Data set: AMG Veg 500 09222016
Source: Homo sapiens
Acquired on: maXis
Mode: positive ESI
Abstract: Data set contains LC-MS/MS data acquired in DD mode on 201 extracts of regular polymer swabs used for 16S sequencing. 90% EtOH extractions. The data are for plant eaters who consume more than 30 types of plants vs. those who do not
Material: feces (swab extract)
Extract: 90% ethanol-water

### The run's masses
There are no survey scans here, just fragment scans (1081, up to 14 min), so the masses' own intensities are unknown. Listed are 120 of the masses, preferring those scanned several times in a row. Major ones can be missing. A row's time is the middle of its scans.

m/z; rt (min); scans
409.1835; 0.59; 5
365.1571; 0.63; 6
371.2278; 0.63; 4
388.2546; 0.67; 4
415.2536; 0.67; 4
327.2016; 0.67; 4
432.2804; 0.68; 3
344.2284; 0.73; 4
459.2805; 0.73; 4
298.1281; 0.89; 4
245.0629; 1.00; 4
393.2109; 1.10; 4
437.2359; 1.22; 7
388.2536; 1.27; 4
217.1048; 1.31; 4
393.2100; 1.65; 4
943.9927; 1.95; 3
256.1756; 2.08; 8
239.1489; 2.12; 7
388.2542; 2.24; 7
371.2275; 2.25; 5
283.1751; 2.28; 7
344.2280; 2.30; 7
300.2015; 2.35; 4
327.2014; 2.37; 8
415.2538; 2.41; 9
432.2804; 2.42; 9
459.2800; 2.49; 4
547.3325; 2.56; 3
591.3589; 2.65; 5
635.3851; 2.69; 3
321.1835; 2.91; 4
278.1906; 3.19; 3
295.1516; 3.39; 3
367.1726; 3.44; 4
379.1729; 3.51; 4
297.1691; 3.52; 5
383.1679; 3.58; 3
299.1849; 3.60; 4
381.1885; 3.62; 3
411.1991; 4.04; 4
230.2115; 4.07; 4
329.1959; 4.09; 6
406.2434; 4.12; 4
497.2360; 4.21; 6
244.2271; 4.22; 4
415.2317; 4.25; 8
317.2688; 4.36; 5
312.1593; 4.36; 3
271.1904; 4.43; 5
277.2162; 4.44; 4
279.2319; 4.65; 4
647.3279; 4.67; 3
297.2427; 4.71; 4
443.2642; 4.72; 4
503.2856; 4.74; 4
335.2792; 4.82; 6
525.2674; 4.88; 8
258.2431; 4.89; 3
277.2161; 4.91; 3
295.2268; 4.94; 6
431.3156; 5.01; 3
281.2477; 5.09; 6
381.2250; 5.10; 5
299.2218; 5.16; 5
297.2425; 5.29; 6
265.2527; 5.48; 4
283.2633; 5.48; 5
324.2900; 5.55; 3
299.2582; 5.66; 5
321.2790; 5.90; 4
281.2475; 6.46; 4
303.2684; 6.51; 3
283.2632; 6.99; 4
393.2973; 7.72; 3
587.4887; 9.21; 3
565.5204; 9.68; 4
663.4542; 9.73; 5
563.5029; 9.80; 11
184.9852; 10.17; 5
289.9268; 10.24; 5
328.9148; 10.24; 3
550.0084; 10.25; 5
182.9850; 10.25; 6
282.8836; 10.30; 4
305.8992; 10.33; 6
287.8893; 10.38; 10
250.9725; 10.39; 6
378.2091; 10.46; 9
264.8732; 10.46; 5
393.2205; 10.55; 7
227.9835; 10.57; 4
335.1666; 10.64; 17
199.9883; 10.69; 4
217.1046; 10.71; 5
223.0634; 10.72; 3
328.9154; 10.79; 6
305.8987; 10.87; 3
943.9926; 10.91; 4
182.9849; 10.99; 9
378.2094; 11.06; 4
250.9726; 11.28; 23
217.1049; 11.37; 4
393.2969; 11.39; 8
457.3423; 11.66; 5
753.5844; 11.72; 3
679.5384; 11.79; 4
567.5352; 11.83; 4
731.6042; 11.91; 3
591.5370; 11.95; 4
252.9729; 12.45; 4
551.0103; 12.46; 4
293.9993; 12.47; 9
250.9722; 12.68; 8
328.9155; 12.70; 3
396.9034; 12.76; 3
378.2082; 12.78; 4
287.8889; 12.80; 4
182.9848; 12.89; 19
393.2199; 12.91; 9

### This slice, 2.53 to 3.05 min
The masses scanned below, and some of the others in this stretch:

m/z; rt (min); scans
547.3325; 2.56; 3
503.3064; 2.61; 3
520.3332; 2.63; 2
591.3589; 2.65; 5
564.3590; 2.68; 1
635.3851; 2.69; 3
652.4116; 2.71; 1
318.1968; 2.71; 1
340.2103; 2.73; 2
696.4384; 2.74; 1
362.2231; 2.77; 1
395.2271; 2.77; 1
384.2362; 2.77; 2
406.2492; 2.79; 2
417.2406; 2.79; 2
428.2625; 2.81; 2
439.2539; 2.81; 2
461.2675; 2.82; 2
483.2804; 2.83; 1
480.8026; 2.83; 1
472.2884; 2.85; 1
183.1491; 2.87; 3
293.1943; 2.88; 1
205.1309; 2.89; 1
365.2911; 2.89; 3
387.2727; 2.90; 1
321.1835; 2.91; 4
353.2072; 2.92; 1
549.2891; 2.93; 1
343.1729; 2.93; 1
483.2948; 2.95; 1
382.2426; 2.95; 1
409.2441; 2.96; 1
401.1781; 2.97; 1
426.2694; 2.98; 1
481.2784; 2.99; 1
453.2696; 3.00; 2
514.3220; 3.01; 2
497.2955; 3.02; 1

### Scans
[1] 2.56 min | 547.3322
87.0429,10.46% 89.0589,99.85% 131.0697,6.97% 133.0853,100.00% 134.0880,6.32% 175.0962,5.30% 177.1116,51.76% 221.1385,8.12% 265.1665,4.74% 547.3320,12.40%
[M+H]+ of C24H50O13, probably dodecaethylene glycol, OCCOCCOCCOCCOCCOCCOCCOCCOCCOCCOCCOCCO. (p = 0.71).
Annotated peaks:
87.0429 = C4H7O2+
89.0589 = C4H9O2+ (*CCOCCO)
131.0697 = C6H11O3+
133.0853 = C6H13O3+ (*CCOCCOCCO)
175.0962 = C8H15O4+
177.1116 = C8H17O4+ (*CCOCCOCCOCCO)
547.3320 = C24H51O13+ (precursor)
Candidates for C24H50O13 [M+H]+, with the chance of each:
dodecaethylene glycol, OCCOCCOCCOCCOCCOCCOCCOCCOCCOCCOCCOCCO: 71%
none of these: 29%

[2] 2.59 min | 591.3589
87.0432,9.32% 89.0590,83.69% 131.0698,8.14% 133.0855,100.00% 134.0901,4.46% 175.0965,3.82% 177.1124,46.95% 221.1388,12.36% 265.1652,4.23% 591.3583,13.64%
HO-PEG13-OH, C26H54O14, [M+H]+, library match (level 2). SMILES OCCOCCOCCOCCOCCOCCOCCOCCOCCOCCOCCOCCOCCO.
Annotated peaks:
87.0432 = C4H7O2+
89.0590 = C4H9O2+ (*CCOCCO)
131.0698 = C6H11O3+
133.0855 = C6H13O3+ (*CCOCCOCCO)
175.0965 = C8H15O4+
177.1124 = C8H17O4+ (*CCOCCOCCOCCO)
591.3583 = C26H55O14+ (precursor)

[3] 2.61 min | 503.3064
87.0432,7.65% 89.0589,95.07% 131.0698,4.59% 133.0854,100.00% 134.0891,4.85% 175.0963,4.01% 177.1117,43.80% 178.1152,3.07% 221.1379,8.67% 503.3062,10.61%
Level 2: undecaethylene glycol | C22H46O12 | [M+H]+ | OCCOCCOCCOCCOCCOCCOCCOCCOCCOCCOCCO.
Annotated peaks:
87.0432 = C4H7O2+
89.0589 = C4H9O2+ (*CCOCCO)
131.0698 = C6H11O3+
133.0854 = C6H13O3+ (*CCOCCOCCO)
175.0963 = C8H15O4+
177.1117 = C8H17O4+ (*CCOCCOCCOCCO)
221.1379 = C10H21O5+ (*CCOCCOCCOCCOCCO)
503.3062 = C22H47O12+ (precursor)

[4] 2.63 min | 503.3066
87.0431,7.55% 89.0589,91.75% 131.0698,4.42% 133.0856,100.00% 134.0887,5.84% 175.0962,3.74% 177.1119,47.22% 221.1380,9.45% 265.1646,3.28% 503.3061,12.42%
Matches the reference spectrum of undecaethylene glycol. Formula C22H46O12, ion [M+H]+, structure OCCOCCOCCOCCOCCOCCOCCOCCOCCOCCOCCO.
Annotated peaks:
87.0431 = C4H7O2+
89.0589 = C4H9O2+ (*CCOCCO)
131.0698 = C6H11O3+
133.0856 = C6H13O3+ (*CCOCCOCCO)
175.0962 = C8H15O4+
177.1119 = C8H17O4+ (*CCOCCOCCOCCO)
221.1380 = C10H21O5+ (*CCOCCOCCOCCOCCO)
503.3061 = C22H47O12+ (precursor)

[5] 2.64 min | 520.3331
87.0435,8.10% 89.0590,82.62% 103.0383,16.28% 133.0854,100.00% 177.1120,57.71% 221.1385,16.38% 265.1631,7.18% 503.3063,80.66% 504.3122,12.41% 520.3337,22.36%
Comes out with scan 3, and together they fit one molecule, C22H46O12, as [M+H]+ there and [M+NH4]+ here. [M+NH4]+ of C22H46O12, probably undecaethylene glycol, OCCOCCOCCOCCOCCOCCOCCOCCOCCOCCOCCO. (p = 0.85).
Annotated peaks:
87.0435 = C4H7O2+
89.0590 = C4H9O2+ (*CCOCCO)
103.0383 = C4H7O3+
133.0854 = C6H13O3+ (*CCOCCOCCO)
177.1120 = C8H17O4+ (*CCOCCOCCOCCO)
221.1385 = C10H21O5+ (*CCOCCOCCOCCOCCO)
265.1631 = C12H25O6+ (*CCOCCOCCOCCOCCOCCO)
520.3337 = C22H50NO12+ (precursor)
Candidates for C22H46O12 [M+NH4]+, with the chance of each:
undecaethylene glycol, OCCOCCOCCOCCOCCOCCOCCOCCOCCOCCOCCO: 85%
none of these: 15%

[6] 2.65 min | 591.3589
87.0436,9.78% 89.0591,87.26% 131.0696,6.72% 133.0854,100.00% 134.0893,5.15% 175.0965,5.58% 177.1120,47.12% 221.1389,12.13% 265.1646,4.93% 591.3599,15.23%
Putatively HO-PEG13-OH (C26H54O14, [M+H]+): OCCOCCOCCOCCOCCOCCOCCOCCOCCOCCOCCOCCOCCO.
Annotated peaks:
87.0436 = C4H7O2+
89.0591 = C4H9O2+ (*CCOCCO)
131.0696 = C6H11O3+
133.0854 = C6H13O3+ (*CCOCCOCCO)
175.0965 = C8H15O4+
177.1120 = C8H17O4+ (*CCOCCOCCOCCO)
591.3599 = C26H55O14+ (precursor)

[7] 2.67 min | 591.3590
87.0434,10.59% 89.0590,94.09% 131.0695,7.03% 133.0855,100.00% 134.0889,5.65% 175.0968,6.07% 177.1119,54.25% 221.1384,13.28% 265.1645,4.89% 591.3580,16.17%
C26H54O14, seen as [M+H]+. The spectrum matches HO-PEG13-OH, OCCOCCOCCOCCOCCOCCOCCOCCOCCOCCOCCOCCOCCO (MSI level 2).
Annotated peaks:
87.0434 = C4H7O2+
89.0590 = C4H9O2+ (*CCOCCO)
131.0695 = C6H11O3+
133.0855 = C6H13O3+ (*CCOCCOCCO)
177.1119 = C8H17O4+ (*CCOCCOCCOCCO)
221.1384 = C10H21O5+ (*CCOCCOCCOCCOCCO)
265.1645 = C12H25O6+ (*CCOCCOCCOCCOCCOCCO)
591.3580 = C26H55O14+ (precursor)

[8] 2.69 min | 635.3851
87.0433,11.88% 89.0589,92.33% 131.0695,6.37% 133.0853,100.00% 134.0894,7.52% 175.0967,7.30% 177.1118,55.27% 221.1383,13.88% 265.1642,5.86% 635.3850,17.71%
[M+H]+ of C28H58O15, probably HO-PEG14-OH, OCCOCCOCCOCCOCCOCCOCCOCCOCCOCCOCCOCCOCCOCCO. (p = 0.81).
Annotated peaks:
87.0433 = C4H7O2+
89.0589 = C4H9O2+ (*CCOCCO)
131.0695 = C6H11O3+
133.0853 = C6H13O3+ (*CCOCCOCCO)
175.0967 = C8H15O4+
177.1118 = C8H17O4+ (*CCOCCOCCOCCO)
221.1383 = C10H21O5+ (*CCOCCOCCOCCOCCO)
265.1642 = C12H25O6+ (*CCOCCOCCOCCOCCOCCO)
635.3850 = C28H59O15+ (precursor)
Candidates for C28H58O15 [M+H]+, with the chance of each:
HO-PEG14-OH, OCCOCCOCCOCCOCCOCCOCCOCCOCCOCCOCCOCCOCCOCCO: 81%
none of these: 19%

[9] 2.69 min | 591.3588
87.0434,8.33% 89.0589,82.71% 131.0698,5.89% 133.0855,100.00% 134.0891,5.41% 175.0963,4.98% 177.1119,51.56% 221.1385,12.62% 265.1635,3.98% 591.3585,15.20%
[M+H]+ of HO-PEG13-OH (C26H54O14); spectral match. OCCOCCOCCOCCOCCOCCOCCOCCOCCOCCOCCOCCOCCO.
Annotated peaks:
87.0434 = C4H7O2+
89.0589 = C4H9O2+ (*CCOCCO)
131.0698 = C6H11O3+
133.0855 = C6H13O3+ (*CCOCCOCCO)
175.0963 = C8H15O4+
177.1119 = C8H17O4+ (*CCOCCOCCOCCO)
265.1635 = C12H25O6+ (*CCOCCOCCOCCOCCOCCO)
591.3585 = C26H55O14+ (precursor)

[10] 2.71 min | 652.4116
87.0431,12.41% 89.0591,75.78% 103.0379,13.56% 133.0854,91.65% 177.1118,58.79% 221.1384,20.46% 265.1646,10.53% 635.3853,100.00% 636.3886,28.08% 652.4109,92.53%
Elutes with scan 8, and together they fit one molecule, C28H58O15, as [M+H]+ there and [M+NH4]+ here. [M+NH4]+ of C28H58O15, probably HO-PEG14-OH, OCCOCCOCCOCCOCCOCCOCCOCCOCCOCCOCCOCCOCCOCCO. (p = 0.85).
Annotated peaks:
87.0431 = C4H7O2+
89.0591 = C4H9O2+ (*CCOCCO)
103.0379 = C4H7O3+
133.0854 = C6H13O3+ (*CCOCCOCCO)
177.1118 = C8H17O4+ (*CCOCCOCCOCCO)
221.1384 = C10H21O5+ (*CCOCCOCCOCCOCCO)
652.4109 = C28H62NO15+ (precursor)
Candidates for C28H58O15 [M+NH4]+, with the chance of each:
HO-PEG14-OH, OCCOCCOCCOCCOCCOCCOCCOCCOCCOCCOCCOCCOCCOCCO: 85%
none of these: 15%

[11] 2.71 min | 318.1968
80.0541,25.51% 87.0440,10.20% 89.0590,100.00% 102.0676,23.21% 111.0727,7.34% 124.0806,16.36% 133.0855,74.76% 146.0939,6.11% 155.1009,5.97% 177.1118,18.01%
By mass alone: 89.0590 C4H9O2+, 87.0440 C4H7O2+. No confident formula. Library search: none.

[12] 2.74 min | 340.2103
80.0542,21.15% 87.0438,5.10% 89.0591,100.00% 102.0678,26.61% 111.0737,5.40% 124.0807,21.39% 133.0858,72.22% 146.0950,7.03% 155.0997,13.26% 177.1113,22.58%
By mass alone: 133.0858 C6H13O3+, 89.0591 C4H9O2+, 87.0438 C4H7O2+. No confident formula. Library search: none.

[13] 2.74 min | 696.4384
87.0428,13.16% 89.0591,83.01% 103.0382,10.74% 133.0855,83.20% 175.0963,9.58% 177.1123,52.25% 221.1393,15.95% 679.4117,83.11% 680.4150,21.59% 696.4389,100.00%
[M+NH4]+ of C30H62O16, probably HO-PEG15-OH, OCCOCCOCCOCCOCCOCCOCCOCCOCCOCCOCCOCCOCCOCCOCCO. (p = 0.75). Class: Organooxygen compounds.
Annotated peaks:
87.0428 = C4H7O2+
89.0591 = C4H9O2+ (*CCOCCO)
103.0382 = C4H7O3+
133.0855 = C6H13O3+ (*CCOCCOCCO)
175.0963 = C8H15O4+
177.1123 = C8H17O4+ (*CCOCCOCCOCCO)
221.1393 = C13H19NO2+•
696.4389 = C30H66NO16+ (precursor)
Candidates for C30H62O16 [M+NH4]+, with the chance of each:
HO-PEG15-OH, OCCOCCOCCOCCOCCOCCOCCOCCOCCOCCOCCOCCOCCOCCOCCO: 75%
none of these: 25%

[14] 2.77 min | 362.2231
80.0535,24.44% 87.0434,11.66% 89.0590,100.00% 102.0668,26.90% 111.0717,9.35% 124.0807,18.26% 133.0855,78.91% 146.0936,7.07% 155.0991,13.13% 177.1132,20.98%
By mass alone: 133.0855 C6H13O3+, 89.0590 C4H9O2+, 87.0434 C4H7O2+. No confident formula. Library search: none.

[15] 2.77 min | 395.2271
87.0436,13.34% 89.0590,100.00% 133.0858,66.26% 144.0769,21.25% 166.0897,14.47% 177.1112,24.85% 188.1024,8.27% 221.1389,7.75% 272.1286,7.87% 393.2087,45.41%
Likely magnesium adduct ion: MgC18H33N3O5+. (p = 0.52)

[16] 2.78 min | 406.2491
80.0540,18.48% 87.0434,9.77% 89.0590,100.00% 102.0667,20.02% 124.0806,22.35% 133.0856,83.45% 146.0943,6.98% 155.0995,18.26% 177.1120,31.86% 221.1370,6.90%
By mass alone: 133.0856 C6H13O3+, 89.0590 C4H9O2+, 87.0434 C4H7O2+. No confident formula. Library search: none.

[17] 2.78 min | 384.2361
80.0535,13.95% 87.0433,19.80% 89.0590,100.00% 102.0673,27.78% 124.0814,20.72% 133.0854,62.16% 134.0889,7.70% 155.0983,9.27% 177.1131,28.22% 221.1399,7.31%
By mass alone: 133.0854 C6H13O3+, 89.0590 C4H9O2+, 87.0433 C4H7O2+. No confident formula. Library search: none.

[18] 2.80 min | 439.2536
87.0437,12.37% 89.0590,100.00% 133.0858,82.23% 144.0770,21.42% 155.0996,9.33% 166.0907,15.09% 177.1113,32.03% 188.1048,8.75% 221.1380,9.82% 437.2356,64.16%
Tentative formulas, best first: C20H39O10+, score 0.70. The first would be C20H38O10 as [M+H]+. Under C20H39O10+: assigned ions: 221.1380 C10H21O5+, 177.1113 C8H17O4+, 133.0858 C6H13O3+, 89.0590 C4H9O2+, 87.0437 C4H7O2+. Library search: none.

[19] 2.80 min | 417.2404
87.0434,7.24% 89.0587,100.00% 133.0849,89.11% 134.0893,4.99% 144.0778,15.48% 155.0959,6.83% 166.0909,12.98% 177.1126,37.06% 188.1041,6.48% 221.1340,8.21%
Likely magnesium adduct ion: MgC13H37N4O9+. (p = 0.59)

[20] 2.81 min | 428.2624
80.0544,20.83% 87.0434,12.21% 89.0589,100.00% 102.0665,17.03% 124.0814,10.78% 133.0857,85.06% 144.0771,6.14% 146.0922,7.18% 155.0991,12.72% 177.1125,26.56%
By mass alone: 146.0922 C5H12N3O2+, 133.0857 C6H13O3+, 89.0589 C4H9O2+, 87.0434 C4H7O2+. No confident formula. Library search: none.

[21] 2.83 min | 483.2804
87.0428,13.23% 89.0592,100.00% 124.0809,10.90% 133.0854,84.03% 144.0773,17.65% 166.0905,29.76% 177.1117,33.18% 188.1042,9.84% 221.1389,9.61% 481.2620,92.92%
By mass alone: 133.0854 C6H13O3+, 89.0592 C4H9O2+. No confident formula. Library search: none.

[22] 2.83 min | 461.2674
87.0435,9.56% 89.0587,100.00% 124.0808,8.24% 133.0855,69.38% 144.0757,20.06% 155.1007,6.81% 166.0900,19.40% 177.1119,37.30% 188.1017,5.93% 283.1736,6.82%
By mass alone: 133.0855 C6H13O3+, 87.0435 C4H7O2+. No confident formula. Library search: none.

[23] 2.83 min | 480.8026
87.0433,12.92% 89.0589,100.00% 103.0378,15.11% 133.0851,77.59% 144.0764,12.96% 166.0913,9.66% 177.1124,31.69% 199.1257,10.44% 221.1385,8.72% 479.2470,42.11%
By mass alone: 144.0764 C5H10N3O2+, 133.0851 C6H13O3+, 89.0589 C4H9O2+, 87.0433 C4H7O2+. No confident formula. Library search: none.

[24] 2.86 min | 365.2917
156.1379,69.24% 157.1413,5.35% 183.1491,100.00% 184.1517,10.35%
Ion formula C20H37N4O2+; adduct and structure open. (p = 0.97).
Annotated peaks:
156.1379 = C9H18NO+
183.1491 = C10H19N2O+ (loss of C10H18N2O)

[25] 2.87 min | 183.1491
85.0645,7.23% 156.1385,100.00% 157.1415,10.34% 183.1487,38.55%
Ion C10H19N2O+, likely [M+H]+ of C10H18N2O; structure open. This scan alone may not settle the call. (p = 0.91).
Annotated peaks:
85.0645 = C5H9O+ (loss of C5H10N2)
156.1385 = C9H18NO+ (loss of HCN)
183.1487 = C10H19N2O+ (precursor)

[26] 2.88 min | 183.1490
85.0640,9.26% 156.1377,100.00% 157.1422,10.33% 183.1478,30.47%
Ion C10H19N2O+, likely [M+H]+ of C10H18N2O; structure open. (p = 0.97).
Annotated peaks:
85.0640 = C5H9O+ (loss of C5H10N2)
156.1377 = C9H18NO+ (loss of HCN)
183.1478 = C10H19N2O+ (precursor)

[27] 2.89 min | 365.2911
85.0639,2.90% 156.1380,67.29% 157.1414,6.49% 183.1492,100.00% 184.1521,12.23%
Comes out with scan 25, and the two masses fit one molecule, C10H18N2O, as [M+H]+ there and [2M+H]+ here. The ion is then C20H37N4O2+.
Annotated peaks:
156.1380 = C9H18NO+
183.1492 = C10H19N2O+ (loss of C10H18N2O)

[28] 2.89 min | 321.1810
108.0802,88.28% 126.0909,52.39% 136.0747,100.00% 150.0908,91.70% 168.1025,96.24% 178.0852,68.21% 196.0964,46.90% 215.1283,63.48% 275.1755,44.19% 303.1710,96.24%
Ion C17H25N2O4+, likely [M+H]+ of C17H24N2O4; structure open. (p = 0.89).
Annotated peaks:
108.0802 = C7H10N+
126.0909 = C7H12NO+ (loss of C10H13NO3)
136.0747 = C8H10NO+ (loss of C9H15NO3)
150.0908 = C9H12NO+ (loss of C8H13NO3)
178.0852 = C10H12NO2+ (loss of C7H13NO2)
196.0964 = C10H14NO3+ (loss of C7H11NO)

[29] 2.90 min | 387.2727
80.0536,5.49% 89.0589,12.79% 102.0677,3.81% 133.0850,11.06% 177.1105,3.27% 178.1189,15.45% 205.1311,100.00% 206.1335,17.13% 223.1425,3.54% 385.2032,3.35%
Elutes with scan 25, and the two masses fit one molecule, C10H18N2O, as [M+H]+ there and [2M+Na]+ here. That would make the ion C20H36N4NaO2+.
Annotated peaks:
178.1189 = C9H17NNaO+
205.1311 = C10H18N2NaO+ (loss of C10H18N2O)

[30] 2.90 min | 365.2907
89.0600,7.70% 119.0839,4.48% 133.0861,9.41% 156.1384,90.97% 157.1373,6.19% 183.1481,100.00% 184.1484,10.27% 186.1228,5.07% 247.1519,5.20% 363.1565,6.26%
Elutes with scan 25, and the two masses fit one molecule, C10H18N2O, as [M+H]+ there and [2M+H]+ here. So this ion is probably C20H37N4O2+.
Annotated peaks:
156.1384 = C9H18NO+
183.1481 = C10H19N2O+ (loss of C10H18N2O)
186.1228 = C8H16N3O2+ (loss of C12H21N)

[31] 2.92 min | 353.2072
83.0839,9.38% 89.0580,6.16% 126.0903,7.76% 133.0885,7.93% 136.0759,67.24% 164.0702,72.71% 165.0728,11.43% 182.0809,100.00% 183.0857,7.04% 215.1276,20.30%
Best ion formula, uncertain: C18H29N2O5+. (p = 0.71).
Annotated peaks:
126.0903 = C7H12NO+
136.0759 = C8H10NO+
164.0702 = C9H10NO2+ (loss of C9H19NO3)
182.0809 = C9H12NO3+ (loss of C9H17NO2)
215.1276 = C11H19O4+ (loss of C7H10N2O)

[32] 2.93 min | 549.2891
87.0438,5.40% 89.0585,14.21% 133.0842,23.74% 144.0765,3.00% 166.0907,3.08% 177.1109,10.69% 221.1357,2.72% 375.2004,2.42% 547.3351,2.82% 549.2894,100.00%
By mass alone: 144.0765 C5H10N3O2+, 87.0438 C4H7O2+. No confident formula. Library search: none.

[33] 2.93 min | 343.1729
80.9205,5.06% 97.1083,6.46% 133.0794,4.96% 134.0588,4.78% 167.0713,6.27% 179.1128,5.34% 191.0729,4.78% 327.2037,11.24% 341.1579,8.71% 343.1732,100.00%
Best ion formula, uncertain: C15H28NaO7+. This ion alone may not settle the call.

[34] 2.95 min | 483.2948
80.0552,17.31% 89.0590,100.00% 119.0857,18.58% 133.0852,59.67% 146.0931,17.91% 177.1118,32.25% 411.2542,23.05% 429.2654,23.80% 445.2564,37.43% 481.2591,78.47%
By mass alone: 133.0852 C6H13O3+, 89.0590 C4H9O2+. No confident formula. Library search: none.

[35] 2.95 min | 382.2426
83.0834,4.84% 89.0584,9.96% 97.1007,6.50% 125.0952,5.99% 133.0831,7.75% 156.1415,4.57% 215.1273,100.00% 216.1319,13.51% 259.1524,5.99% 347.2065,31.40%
Ion C17H36NO8+, likely [M+NH4]+ of C17H32O8; structure open. Some main peaks are unassigned, so the spectrum may be mixed.

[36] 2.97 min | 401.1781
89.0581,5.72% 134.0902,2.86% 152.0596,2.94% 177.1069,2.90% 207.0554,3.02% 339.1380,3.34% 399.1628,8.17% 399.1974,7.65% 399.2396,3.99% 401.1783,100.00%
Best ion formula, uncertain: C17H30NaO9+. This ion alone may not settle the call.

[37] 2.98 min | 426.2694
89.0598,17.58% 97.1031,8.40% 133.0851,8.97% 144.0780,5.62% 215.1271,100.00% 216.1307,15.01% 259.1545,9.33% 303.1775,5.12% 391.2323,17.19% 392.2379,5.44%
Ion C19H40NO9+, likely [M+NH4]+ of C19H36O9; structure open. (p = 0.85).
Annotated peaks:
89.0598 = C4H9O2+
133.0851 = C6H13O3+
215.1271 = C11H19O4+
391.2323 = C19H35O8+ (loss of H2O + NH3)
Candidates for C19H36O9 [M+NH4]+, with the chance of each:
O=C(O)CCCCCCCC(=O)OCCOCCOCCOCCOCCO (in silico): 16%
none of these: 84%

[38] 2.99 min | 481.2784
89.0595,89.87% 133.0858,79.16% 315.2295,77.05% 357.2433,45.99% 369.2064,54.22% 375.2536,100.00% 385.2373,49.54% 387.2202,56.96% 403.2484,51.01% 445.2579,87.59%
By mass alone: 133.0858 C6H13O3+, 89.0595 C4H9O2+. No confident formula. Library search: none.

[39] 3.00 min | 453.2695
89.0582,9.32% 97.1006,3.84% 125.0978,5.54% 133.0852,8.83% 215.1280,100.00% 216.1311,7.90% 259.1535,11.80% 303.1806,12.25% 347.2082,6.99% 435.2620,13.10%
Best ion formula, uncertain: C21H41O10+. This scan alone may not settle the call.

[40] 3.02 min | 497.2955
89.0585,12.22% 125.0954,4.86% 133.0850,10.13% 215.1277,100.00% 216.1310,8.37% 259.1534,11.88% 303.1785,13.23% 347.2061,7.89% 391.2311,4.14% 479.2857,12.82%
Ion C23H45O11+, likely [M+H]+ of C23H44O11; structure open. (p = 0.85).
Annotated peaks:
89.0585 = C4H9O2+
125.0954 = C8H13O+
133.0850 = C6H13O3+
215.1277 = C11H19O4+
259.1534 = C13H23O5+
303.1785 = C15H27O6+ (loss of C8H18O5)
347.2061 = C17H31O7+ (loss of C6H14O4)
391.2311 = C19H35O8+ (loss of C4H10O3)
Candidates for C23H44O11 [M+H]+, with the chance of each:
O=C(CCCCCCCC(=O)OCCOCCOCCOCCO)OCCOCCOCCO (in silico): 8%
O=C(O)CCCCCCCC(=O)OCCOCCOCCOCCOCCOCCOCCO (in silico): 5%
none of these: 87%

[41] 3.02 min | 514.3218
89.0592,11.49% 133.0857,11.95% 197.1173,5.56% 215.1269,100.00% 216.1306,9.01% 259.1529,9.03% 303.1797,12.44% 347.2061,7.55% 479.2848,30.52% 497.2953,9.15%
Comes out with scan 40, and together they fit one molecule, C23H44O11, as [M+H]+ there and [M+NH4]+ here. So this ion is probably C23H48NO11+.
Annotated peaks:
89.0592 = C4H9O2+
133.0857 = C6H13O3+
197.1173 = C11H17O3+
215.1269 = C11H19O4+
259.1529 = C13H23O5+

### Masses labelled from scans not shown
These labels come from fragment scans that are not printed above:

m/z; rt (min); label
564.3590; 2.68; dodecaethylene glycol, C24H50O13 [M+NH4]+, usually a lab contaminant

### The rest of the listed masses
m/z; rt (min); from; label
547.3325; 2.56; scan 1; likely dodecaethylene glycol, C24H50O13 [M+H]+, usually a lab contaminant
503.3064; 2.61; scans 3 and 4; putatively undecaethylene glycol, C22H46O12 [M+H]+, usually a lab contaminant
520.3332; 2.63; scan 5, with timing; probably [M+NH4]+ of the molecule that gives 503.3064 (putatively undecaethylene glycol), usually a lab contaminant
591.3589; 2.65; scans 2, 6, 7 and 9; putatively HO-PEG13-OH, C26H54O14 [M+H]+, usually a lab contaminant
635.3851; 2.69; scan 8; likely HO-PEG14-OH, C28H58O15 [M+H]+, usually a lab contaminant
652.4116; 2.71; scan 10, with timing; probably [M+NH4]+ of the molecule that gives 635.3851 (likely HO-PEG14-OH), usually a lab contaminant
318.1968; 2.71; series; probably an ethoxylated polymer, in a series 44.026 Da apart in neutral mass
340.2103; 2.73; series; probably an ethoxylated polymer, in a series 44.026 Da apart in neutral mass
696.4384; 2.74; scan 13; likely HO-PEG15-OH, C30H62O16 [M+NH4]+, usually a lab contaminant
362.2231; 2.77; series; probably an ethoxylated polymer, in a series 44.026 Da apart in neutral mass
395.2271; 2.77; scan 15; probably a magnesium adduct ion, in a PEG-type series, so probably a contaminant
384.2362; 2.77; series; probably an ethoxylated polymer, in a series 44.026 Da apart in neutral mass
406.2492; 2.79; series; probably an ethoxylated polymer, in a series 44.026 Da apart in neutral mass
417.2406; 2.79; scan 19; probably a magnesium adduct ion, in a PEG-type series, so probably a contaminant
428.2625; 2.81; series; probably an ethoxylated polymer, in a series 44.026 Da apart in neutral mass
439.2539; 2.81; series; probably an ethoxylated polymer, in a series 44.026 Da apart in neutral mass
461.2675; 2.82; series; probably an ethoxylated polymer, in a series 44.026 Da apart in neutral mass
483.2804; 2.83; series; probably an ethoxylated polymer, in a series 44.026 Da apart in neutral mass
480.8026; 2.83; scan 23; unknown
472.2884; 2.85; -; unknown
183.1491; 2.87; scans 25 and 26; probably C10H18N2O [M+H]+
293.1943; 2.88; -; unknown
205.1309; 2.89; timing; probably [M+Na]+ of the molecule that gives 183.1491 (C10H18N2O)
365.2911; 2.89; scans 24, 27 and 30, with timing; probably [2M+H]+ of the molecule that gives 183.1491 (C10H18N2O)
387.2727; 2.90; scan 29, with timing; probably [2M+Na]+ of the molecule that gives 183.1491 (C10H18N2O)
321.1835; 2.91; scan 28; probably C17H24N2O4 [M+H]+
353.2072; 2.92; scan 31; tentatively C18H29N2O5+
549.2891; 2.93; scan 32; unknown
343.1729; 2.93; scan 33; tentatively C15H28NaO7+
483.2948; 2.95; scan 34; unknown
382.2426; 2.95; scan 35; probably C17H32O8 [M+NH4]+ (the spectrum may be mixed)
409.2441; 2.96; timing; probably [M+H]+ of the molecule that gives 426.2694 (C19H36O9)
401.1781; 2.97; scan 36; tentatively C17H30NaO9+
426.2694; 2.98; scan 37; probably C19H36O9 [M+NH4]+
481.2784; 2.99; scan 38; unknown
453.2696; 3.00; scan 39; tentatively C21H41O10+
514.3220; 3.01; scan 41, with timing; probably [M+NH4]+ of the molecule that gives 497.2955 (C23H44O11)
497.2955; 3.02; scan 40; probably C23H44O11 [M+H]+

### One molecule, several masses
- At 2.61 min, 2 masses probably come from one molecule, putatively undecaethylene glycol (C22H46O12), usually a lab contaminant: 503.3064 [M+H]+ and 520.3332 [M+NH4]+.
- At 2.69 min, 2 masses probably come from one molecule, likely HO-PEG14-OH (C28H58O15), usually a lab contaminant: 635.3851 [M+H]+ and 652.4116 [M+NH4]+.
- At 2.87 min, 4 masses probably come from one molecule, C10H18N2O: 183.1491 [M+H]+, 205.1309 [M+Na]+, 365.2911 [2M+H]+ and 387.2727 [2M+Na]+.
- At 2.98 min, 2 masses probably come from one molecule, C19H36O9: 426.2694 [M+NH4]+ and 409.2441 [M+H]+.
- At 3.02 min, 2 masses probably come from one molecule, C23H44O11: 497.2955 [M+H]+ and 514.3220 [M+NH4]+.